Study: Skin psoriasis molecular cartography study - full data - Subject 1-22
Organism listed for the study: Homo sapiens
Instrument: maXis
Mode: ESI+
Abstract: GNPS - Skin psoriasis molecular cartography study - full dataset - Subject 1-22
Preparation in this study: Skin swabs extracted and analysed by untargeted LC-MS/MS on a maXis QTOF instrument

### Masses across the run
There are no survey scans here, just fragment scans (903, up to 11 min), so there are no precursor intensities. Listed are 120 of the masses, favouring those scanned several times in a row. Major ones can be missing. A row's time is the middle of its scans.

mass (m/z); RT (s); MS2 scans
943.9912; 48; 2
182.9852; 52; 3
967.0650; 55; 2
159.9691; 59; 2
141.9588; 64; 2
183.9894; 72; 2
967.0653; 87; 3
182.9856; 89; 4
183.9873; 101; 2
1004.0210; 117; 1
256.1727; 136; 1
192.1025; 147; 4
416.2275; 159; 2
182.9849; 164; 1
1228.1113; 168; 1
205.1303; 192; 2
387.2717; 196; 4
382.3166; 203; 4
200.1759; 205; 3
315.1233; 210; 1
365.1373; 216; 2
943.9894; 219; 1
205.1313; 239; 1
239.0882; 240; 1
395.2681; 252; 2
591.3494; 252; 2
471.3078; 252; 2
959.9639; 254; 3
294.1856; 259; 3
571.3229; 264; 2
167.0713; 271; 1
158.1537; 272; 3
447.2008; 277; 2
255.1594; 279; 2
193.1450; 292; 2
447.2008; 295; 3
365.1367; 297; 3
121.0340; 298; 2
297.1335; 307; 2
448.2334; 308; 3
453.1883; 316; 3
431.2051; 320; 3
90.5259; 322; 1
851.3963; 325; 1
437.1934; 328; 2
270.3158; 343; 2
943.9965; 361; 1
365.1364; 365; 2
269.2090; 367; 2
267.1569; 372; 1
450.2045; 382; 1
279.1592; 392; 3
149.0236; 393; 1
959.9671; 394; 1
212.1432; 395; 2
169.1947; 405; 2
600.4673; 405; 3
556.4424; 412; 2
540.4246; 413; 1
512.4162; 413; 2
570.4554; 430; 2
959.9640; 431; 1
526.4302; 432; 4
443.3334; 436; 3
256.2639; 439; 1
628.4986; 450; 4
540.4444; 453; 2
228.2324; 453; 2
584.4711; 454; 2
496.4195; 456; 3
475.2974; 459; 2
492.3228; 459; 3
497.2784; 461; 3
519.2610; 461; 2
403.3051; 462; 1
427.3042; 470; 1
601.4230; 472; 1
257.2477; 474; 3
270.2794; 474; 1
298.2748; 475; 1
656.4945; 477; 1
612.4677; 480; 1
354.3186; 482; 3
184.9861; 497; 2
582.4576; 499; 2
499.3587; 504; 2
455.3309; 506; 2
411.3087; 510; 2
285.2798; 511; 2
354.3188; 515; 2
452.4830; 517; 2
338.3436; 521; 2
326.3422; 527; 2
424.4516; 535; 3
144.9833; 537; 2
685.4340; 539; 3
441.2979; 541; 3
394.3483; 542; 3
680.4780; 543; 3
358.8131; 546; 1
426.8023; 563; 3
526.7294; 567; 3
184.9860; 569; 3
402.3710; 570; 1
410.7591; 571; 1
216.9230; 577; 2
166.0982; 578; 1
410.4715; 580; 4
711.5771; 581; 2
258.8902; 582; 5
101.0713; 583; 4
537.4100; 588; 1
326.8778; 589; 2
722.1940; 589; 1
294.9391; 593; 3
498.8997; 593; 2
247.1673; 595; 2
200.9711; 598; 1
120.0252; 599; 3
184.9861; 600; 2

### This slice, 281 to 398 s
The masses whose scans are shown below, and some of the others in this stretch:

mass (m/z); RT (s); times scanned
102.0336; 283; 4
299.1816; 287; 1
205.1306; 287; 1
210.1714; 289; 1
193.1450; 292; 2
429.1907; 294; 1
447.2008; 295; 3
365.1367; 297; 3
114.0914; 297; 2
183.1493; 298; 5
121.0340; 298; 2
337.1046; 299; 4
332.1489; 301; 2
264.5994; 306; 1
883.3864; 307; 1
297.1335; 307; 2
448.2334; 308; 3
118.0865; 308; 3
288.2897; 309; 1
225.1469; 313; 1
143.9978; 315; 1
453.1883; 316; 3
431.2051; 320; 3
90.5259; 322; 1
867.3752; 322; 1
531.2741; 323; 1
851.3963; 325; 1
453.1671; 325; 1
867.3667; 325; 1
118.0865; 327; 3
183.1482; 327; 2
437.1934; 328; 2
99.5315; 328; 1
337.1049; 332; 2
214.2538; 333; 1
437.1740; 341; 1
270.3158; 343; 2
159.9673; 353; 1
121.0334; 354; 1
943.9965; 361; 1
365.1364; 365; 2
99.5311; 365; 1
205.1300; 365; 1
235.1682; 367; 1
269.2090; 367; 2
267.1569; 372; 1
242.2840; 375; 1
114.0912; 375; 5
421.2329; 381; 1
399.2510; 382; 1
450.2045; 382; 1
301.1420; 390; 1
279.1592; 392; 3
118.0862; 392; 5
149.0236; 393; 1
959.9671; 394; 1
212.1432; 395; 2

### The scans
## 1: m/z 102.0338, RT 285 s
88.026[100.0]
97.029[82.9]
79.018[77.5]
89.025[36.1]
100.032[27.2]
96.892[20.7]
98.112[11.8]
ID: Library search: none. Formula: undetermined.

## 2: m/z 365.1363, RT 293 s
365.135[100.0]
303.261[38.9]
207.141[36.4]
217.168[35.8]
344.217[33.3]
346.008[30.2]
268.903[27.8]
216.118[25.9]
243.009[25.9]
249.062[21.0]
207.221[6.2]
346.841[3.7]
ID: The ion is C20H22NaO5+. Another ion of the same compound would help confirm this. Some main peaks are unassigned, so the spectrum may be mixed.

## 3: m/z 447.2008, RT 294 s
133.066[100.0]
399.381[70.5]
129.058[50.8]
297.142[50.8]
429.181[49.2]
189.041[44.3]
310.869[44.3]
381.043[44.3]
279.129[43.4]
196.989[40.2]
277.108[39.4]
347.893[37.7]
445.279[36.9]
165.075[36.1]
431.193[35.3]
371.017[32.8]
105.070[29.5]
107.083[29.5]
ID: Tentative composition C24H31O8+. Some main peaks are unassigned, so the spectrum may be mixed.

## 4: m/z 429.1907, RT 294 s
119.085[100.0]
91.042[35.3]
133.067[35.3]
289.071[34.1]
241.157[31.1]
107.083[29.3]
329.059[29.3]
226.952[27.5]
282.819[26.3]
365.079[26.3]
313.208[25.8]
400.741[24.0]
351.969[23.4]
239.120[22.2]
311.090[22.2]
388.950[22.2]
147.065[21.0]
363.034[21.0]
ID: Tentative composition C24H29O7+. Another ion of the same compound would help confirm this. Some main peaks are unassigned, so the spectrum may be mixed.

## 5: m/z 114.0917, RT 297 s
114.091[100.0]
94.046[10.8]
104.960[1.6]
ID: The ion is C6H12NO+. A better scan would help confirm this.

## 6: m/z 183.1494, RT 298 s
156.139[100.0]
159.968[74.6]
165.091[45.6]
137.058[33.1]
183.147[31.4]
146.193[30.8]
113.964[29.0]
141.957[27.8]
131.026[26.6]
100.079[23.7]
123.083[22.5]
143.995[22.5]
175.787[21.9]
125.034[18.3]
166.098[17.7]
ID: Tentative composition C10H19N2O+. This spectrum alone may not be enough to confirm it. Some main peaks are unassigned, so the spectrum may be mixed.

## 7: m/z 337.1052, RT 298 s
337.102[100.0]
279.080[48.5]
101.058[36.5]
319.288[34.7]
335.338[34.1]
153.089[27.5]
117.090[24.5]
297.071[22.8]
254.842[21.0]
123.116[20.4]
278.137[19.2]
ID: The ion is C18H18NaO5+. Another ion of the same compound would help confirm this.

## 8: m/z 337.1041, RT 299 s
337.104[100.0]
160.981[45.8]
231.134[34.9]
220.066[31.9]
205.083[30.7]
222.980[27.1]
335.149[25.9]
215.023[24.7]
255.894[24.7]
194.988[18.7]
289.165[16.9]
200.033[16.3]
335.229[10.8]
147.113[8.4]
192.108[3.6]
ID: The ion is C18H18NaO5+. Another ion of the same compound would help confirm this. Some main peaks are unassigned, so the spectrum may be mixed.

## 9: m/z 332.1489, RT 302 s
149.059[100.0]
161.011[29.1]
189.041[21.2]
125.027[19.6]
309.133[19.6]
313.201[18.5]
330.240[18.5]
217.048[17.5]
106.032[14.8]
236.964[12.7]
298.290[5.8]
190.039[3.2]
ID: Tentative composition C18H22NO5+.
Fragment ions: 149.059 C9H9O2+; 189.041 C10H7NO3+•; 217.048 C12H9O4+

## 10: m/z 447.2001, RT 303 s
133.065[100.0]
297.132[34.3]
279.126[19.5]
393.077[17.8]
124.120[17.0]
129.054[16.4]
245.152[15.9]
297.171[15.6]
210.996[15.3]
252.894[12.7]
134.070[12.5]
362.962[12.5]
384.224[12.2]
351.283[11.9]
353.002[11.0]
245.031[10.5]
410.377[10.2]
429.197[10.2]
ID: Tentative composition C24H31O8+.
Fragment ions: 129.054 C6H9O3+; 133.065 C9H9O+; 245.031 C9H9O8+; 245.152 C16H21O2+; 297.132 C15H21O6+; 297.171 C16H25O5+

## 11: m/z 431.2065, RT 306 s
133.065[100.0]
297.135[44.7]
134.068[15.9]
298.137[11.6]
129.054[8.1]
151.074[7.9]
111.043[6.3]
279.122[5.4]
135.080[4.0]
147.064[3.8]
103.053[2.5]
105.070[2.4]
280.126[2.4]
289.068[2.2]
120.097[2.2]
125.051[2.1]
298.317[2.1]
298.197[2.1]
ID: C24H31O7+; most likely C24H30O7 as [M+H]+. No structure assigned. Likely class: Benzene and substituted derivatives.
Fragment ions: 111.043 C6H7O2+; 129.054 C6H9O3+; 133.065 C9H9O+; 135.080 C9H11O+; 151.074 C9H11O2+; 279.122 C15H19O5+; 297.135 C15H21O6+

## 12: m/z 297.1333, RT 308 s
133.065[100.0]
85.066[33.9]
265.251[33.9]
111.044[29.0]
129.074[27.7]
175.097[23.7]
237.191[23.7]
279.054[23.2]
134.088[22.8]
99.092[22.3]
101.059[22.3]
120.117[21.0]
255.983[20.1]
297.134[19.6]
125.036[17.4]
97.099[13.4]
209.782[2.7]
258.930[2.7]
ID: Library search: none. Formula: undetermined.

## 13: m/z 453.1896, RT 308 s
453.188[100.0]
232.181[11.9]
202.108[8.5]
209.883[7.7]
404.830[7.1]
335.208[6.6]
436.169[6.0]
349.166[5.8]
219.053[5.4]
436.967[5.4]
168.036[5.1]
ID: Comes out with scan 11, and the two masses fit one molecule, C24H30O7, as [M+H]+ there and [M+Na]+ here. So this ion is probably C24H30NaO7+.

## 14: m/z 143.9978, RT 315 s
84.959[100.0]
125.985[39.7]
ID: Reads as inorganic or metal-containing ion.

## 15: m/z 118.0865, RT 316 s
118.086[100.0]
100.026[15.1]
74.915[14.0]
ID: Tentative composition C5H12NO2+. A better scan would help confirm this.

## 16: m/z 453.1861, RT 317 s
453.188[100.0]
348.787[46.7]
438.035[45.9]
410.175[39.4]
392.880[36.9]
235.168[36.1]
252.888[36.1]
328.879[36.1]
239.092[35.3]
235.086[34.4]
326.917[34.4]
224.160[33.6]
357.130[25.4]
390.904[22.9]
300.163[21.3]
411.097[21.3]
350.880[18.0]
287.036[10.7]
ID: Appears at about the same time as scan 11, and together they fit one molecule, C24H30O7, as [M+H]+ there and [M+Na]+ here. So this ion is probably C24H30NaO7+.

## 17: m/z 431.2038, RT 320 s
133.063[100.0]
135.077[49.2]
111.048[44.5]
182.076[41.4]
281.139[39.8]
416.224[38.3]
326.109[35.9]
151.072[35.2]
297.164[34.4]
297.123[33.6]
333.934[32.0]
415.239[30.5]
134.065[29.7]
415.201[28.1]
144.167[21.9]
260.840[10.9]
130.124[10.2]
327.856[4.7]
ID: Tentative composition C24H31O7+. A better scan would help confirm this. Some main peaks are unassigned, so the spectrum may be mixed.

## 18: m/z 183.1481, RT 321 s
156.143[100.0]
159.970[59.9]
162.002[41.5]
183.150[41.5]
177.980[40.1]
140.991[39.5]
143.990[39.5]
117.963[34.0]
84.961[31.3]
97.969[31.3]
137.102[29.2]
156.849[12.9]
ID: Tentative composition C10H19N2O+. This spectrum alone may not be enough to confirm it. Some main peaks are unassigned, so the spectrum may be mixed.

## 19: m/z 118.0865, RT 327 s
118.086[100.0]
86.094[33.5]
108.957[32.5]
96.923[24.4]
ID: Tentative composition C5H12NO2+.

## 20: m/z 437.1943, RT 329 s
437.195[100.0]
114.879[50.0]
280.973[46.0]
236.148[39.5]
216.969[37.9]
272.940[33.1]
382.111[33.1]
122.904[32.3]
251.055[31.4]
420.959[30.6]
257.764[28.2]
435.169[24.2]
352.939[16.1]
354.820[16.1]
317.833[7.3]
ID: Tentative composition C24H30NaO6+. Another ion of the same compound would help confirm this. Some main peaks are unassigned, so the spectrum may be mixed.

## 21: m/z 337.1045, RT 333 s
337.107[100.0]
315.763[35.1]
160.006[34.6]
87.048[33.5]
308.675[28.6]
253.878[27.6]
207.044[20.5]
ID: Tentative composition C18H18NaO5+. Another ion of the same compound would help confirm this.

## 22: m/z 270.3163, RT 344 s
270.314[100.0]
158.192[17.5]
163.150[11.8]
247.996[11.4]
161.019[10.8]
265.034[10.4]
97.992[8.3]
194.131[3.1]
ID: Tentative composition C18H40N+.

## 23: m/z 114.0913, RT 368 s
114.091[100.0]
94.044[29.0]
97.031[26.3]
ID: Tentative composition C6H12NO+. A better scan would help confirm this.

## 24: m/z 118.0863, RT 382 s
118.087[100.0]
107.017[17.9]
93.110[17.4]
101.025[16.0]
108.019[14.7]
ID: Tentative composition C5H12NO2+.

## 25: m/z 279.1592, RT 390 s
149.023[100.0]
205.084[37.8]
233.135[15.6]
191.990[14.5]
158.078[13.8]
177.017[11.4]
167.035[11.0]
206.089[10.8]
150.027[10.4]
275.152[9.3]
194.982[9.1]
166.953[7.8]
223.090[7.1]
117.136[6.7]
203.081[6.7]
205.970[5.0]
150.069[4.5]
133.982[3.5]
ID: The ion is C16H23O4+. A better scan would help confirm this.

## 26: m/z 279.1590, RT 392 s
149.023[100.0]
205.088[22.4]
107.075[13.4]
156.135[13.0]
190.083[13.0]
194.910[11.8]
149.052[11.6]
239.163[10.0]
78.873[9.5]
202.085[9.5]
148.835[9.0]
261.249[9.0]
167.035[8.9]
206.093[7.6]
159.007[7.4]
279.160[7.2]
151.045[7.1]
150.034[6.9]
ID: [M+H]+ of C16H22O4; a weak lead is Dibutyl phthalate, CCCCOC(=O)c1ccccc1C(=O)OCCCC or something close to it. Likely class: Benzene and substituted derivatives.
Fragment ions: 149.023 C8H5O3+; 167.035 C8H7O4+; 279.160 C16H23O4+ precursor
Possible structures for C16H22O4 [M+H]+ (probability): 17% Dibutyl phthalate, CCCCOC(=O)c1ccccc1C(=O)OCCCC; 83% none of these

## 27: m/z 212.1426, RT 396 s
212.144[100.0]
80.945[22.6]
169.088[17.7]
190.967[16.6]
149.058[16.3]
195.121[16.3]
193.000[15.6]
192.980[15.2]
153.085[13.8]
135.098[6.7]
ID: Tentative composition C15H18N+. A better scan would help confirm this.

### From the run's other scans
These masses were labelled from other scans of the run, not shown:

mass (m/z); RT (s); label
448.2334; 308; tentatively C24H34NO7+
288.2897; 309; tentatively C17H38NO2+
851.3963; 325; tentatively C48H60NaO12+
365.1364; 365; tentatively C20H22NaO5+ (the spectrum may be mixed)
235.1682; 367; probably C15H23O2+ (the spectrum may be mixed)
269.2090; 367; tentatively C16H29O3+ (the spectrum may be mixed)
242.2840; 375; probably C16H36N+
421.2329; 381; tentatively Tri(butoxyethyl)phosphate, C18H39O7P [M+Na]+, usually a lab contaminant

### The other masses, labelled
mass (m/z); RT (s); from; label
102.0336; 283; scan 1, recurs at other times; unknown (perhaps background, or a peak's tail)
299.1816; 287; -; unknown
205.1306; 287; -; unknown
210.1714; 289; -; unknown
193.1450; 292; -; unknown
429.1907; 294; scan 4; tentatively C24H29O7+ (the spectrum may be mixed)
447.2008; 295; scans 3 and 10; tentatively C24H31O8+ (the spectrum may be mixed)
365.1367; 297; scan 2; probably C20H22NaO5+ (the spectrum may be mixed)
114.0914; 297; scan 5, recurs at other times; probably C6H12NO+ (perhaps background, or a peak's tail)
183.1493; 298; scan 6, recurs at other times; tentatively C10H19N2O+ (the spectrum may be mixed) (perhaps background, or a peak's tail)
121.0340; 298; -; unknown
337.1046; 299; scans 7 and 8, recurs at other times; probably C18H18NaO5+ (perhaps background, or a peak's tail)
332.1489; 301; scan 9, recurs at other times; tentatively C18H22NO5+ (perhaps background, or a peak's tail)
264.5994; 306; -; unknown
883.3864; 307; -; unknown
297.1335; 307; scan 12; unknown
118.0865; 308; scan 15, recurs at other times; tentatively C5H12NO2+ (perhaps background, or a peak's tail)
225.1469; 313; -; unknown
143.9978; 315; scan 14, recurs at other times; probably an inorganic or metal-containing ion (perhaps background, or a peak's tail)
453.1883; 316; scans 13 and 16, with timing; probably [M+Na]+ of the molecule that gives 431.2051 (C24H30O7)
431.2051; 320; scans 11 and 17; probably C24H30O7 [M+H]+
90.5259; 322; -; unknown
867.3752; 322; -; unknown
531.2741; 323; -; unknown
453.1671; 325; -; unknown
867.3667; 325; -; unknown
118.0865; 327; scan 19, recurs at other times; tentatively C5H12NO2+ (perhaps background, or a peak's tail)
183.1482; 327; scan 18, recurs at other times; tentatively C10H19N2O+ (the spectrum may be mixed) (perhaps background, or a peak's tail)
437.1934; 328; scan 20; tentatively C24H30NaO6+ (the spectrum may be mixed)
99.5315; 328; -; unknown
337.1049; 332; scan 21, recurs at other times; tentatively C18H18NaO5+ (perhaps background, or a peak's tail)
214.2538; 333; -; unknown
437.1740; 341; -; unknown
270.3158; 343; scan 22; tentatively C18H40N+
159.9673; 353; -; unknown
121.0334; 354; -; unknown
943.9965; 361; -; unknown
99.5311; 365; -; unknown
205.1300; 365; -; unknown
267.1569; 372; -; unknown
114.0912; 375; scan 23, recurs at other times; tentatively C6H12NO+ (perhaps background, or a peak's tail)
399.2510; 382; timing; probably [M+H]+ of the molecule that gives 421.2329 (tentatively Tri(butoxyethyl)phosphate), usually a lab contaminant
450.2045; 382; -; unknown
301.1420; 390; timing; probably [M+Na]+ of the molecule that gives 279.1592 (tentatively Dibutyl phthalate or an isomer), usually a lab contaminant
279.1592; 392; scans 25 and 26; tentatively Dibutyl phthalate or an isomer, C16H22O4 [M+H]+, usually a lab contaminant
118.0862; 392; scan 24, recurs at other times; tentatively C5H12NO2+ (perhaps background, or a peak's tail)
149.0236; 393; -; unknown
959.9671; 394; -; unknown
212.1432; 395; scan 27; tentatively C15H18N+

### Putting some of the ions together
- At 320 s, 2 masses probably come from one molecule, C24H30O7: 431.2051 [M+H]+ and 453.1883 [M+Na]+.
- At 381 s, 2 masses probably come from one molecule, tentatively Tri(butoxyethyl)phosphate (C18H39O7P), usually a lab contaminant: 421.2329 [M+Na]+ and 399.2510 [M+H]+.
- At 392 s, 2 masses probably come from one molecule, tentatively Dibutyl phthalate or an isomer (C16H22O4), usually a lab contaminant: 279.1592 [M+H]+ and 301.1420 [M+Na]+.